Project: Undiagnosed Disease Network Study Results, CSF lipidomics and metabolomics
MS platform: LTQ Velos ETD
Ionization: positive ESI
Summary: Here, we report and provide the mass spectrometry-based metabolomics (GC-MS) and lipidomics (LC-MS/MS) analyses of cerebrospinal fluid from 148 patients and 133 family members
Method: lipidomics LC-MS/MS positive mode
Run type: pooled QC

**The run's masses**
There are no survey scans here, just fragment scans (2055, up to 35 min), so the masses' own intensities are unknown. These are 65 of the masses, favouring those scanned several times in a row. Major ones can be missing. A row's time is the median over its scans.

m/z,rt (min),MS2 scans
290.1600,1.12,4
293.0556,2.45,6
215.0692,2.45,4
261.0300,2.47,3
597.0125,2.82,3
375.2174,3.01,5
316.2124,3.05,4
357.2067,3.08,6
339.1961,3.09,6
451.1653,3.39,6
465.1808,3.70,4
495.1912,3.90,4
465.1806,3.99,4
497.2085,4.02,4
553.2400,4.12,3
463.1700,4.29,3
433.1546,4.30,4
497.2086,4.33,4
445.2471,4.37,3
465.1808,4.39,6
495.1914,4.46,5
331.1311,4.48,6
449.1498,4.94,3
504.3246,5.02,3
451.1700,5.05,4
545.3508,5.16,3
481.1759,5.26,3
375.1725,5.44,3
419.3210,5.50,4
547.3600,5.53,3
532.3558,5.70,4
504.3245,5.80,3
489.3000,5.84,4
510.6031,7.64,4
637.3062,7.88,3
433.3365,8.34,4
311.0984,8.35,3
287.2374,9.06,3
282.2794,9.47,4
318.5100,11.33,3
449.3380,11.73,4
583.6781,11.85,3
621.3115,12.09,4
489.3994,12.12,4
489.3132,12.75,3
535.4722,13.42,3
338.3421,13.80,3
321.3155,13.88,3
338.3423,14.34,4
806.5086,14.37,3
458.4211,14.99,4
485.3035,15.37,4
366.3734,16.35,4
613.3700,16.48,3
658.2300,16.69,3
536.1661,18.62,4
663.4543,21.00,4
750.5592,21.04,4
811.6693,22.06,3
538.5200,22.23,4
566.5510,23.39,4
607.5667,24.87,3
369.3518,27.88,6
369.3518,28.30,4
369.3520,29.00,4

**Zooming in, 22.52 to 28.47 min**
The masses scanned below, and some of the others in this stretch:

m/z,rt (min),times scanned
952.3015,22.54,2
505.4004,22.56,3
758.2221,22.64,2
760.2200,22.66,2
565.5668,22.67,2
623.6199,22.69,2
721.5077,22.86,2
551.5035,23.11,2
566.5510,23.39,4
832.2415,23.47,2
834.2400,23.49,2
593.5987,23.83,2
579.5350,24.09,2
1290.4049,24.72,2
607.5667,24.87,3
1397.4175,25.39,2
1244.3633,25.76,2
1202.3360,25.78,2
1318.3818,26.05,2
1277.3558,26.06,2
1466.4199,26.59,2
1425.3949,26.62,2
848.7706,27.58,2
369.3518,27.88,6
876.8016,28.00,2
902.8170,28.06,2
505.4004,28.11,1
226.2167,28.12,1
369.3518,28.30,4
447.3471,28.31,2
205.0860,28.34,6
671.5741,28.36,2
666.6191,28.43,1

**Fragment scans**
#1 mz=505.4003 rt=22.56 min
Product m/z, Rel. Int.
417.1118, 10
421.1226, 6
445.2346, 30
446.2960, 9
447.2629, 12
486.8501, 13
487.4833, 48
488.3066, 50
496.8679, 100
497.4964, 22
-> Best ion formula, uncertain: C30H53N2O4+. This scan alone may not settle the call.

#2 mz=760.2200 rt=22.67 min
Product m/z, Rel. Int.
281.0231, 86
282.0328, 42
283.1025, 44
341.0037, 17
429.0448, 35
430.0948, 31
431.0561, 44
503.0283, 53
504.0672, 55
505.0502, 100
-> Likely siloxane background ion. This scan alone may not settle the call. Estimated probability 0.93.

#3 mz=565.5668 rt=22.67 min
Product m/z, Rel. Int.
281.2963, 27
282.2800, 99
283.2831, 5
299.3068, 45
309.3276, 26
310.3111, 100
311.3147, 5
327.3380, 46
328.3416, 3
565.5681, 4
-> Ion formula C36H73N2O2+; adduct and structure open. Estimated probability 1.00. Class: Fatty Acyls.
Peak formulas, by exact mass:
- 281.2963: C18H37N2+
- 282.2800: C18H36NO+
- 299.3068: C18H39N2O+
- 309.3276: C20H41N2+
- 310.3111: C20H40NO+
- 327.3380: C20H43N2O+
- 565.5681: C36H73N2O2+ (precursor)

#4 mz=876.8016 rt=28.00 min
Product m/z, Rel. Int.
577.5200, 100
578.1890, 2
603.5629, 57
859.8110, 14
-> Best ion formula, uncertain: C55H106NO6+.
Peak formulas, by exact mass:
- 577.5200: C37H69O4+

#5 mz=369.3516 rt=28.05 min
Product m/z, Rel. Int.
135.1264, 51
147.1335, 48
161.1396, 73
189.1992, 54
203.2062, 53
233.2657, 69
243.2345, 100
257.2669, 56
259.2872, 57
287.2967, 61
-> Best ion formula, uncertain: C27H45+. This scan alone may not settle the call. Much of the strong signal is not assigned to this ion.

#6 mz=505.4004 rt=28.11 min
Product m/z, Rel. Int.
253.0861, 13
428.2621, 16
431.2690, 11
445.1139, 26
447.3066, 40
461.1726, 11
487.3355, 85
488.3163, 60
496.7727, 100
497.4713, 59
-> Best ion formula, uncertain: C30H53N2O4+. This scan alone may not settle the call. Much of the strong signal is not assigned to this ion.

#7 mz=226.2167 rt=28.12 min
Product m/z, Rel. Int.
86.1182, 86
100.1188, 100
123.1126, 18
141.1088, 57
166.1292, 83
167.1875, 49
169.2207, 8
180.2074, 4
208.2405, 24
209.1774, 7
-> Best ion formula, uncertain: C14H28NO+. This scan alone may not settle the call. Much of the strong signal is not assigned to this ion.

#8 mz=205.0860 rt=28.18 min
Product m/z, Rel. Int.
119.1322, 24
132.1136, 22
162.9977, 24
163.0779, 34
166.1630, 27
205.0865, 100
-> Best ion formula, uncertain: C12H13O3+. This scan alone may not settle the call.

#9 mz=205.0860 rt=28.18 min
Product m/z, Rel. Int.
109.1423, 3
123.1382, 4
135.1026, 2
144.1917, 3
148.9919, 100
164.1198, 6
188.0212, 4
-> Best ion formula, uncertain: C12H13O3+. This scan alone may not settle the call. Much of the strong signal is not assigned to this ion.

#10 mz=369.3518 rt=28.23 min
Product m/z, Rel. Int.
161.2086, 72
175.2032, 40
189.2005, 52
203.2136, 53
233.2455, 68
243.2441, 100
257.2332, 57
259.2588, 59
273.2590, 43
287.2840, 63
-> Ion formula C27H45+; adduct and structure open. This scan alone may not settle the call. Much of the strong signal is not assigned to this ion.

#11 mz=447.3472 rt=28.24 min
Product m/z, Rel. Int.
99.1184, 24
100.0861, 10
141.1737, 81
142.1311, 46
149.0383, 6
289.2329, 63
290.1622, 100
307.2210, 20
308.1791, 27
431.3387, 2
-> Best ion formula, uncertain: C28H47O4+. This scan alone may not settle the call. Much of the strong signal is not assigned to this ion.

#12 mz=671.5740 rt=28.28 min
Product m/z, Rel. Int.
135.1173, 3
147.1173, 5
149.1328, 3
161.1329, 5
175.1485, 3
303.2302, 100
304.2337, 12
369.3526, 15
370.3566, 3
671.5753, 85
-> Tentative: CE 18:2 (C45H76O2, [M+Na]+).
Peak formulas, by exact mass:
- 161.1329: C12H17+
- 303.2302: C18H32NaO2+
- 369.3526: C27H45+
- 671.5753: C45H76NaO2+ (precursor)

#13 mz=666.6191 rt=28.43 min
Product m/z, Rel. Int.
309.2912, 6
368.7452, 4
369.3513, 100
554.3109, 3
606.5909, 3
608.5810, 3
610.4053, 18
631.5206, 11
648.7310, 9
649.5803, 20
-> Appears at about the same time as scan 12, and the two masses fit one molecule, C45H76O2, as [M+Na]+ there and [M+NH4]+ here. So this ion is probably C45H80NO2+.
Peak formulas, by exact mass:
- 369.3513: C27H45+

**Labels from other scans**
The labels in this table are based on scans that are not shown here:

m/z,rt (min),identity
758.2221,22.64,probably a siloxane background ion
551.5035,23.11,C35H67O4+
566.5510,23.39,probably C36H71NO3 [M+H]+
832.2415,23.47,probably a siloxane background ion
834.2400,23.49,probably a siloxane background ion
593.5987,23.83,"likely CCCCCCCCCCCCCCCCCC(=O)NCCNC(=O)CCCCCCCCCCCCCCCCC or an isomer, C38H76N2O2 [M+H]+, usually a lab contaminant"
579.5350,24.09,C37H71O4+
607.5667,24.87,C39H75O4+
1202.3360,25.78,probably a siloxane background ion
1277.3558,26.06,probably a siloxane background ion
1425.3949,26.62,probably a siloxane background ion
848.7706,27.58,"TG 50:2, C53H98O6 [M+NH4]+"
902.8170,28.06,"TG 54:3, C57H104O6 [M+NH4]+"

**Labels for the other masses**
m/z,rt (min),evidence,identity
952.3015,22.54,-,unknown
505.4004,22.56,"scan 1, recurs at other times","tentatively C30H53N2O4+ (perhaps background, or a peak's tail)"
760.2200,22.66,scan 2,probably a siloxane background ion
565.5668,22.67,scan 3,C36H73N2O2+
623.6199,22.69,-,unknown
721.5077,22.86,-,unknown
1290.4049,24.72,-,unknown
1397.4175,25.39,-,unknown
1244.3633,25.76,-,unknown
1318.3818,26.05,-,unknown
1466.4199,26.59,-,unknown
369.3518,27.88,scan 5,tentatively C27H45+ (the spectrum may be mixed)
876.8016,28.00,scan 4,tentatively C55H106NO6+
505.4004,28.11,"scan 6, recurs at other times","tentatively C30H53N2O4+ (the spectrum may be mixed) (perhaps background, or a peak's tail)"
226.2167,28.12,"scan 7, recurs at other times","tentatively C14H28NO+ (the spectrum may be mixed) (perhaps background, or a peak's tail)"
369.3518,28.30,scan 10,probably C27H45+ (the spectrum may be mixed)
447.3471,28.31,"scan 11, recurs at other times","tentatively C28H47O4+ (the spectrum may be mixed) (perhaps background, or a peak's tail)"
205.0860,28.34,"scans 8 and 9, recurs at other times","tentatively C12H13O3+ (perhaps background, or a peak's tail)"
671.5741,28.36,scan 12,"tentatively CE 18:2 or an isomer, C45H76O2 [M+Na]+"
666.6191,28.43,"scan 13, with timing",probably [M+NH4]+ of the molecule that gives 671.5741 (tentatively CE 18:2 or an isomer)

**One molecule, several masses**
- At 28.36 min, 2 masses probably come from one molecule, tentatively CE 18:2 or an isomer (C45H76O2): 671.5741 [M+Na]+ and 666.6191 [M+NH4]+.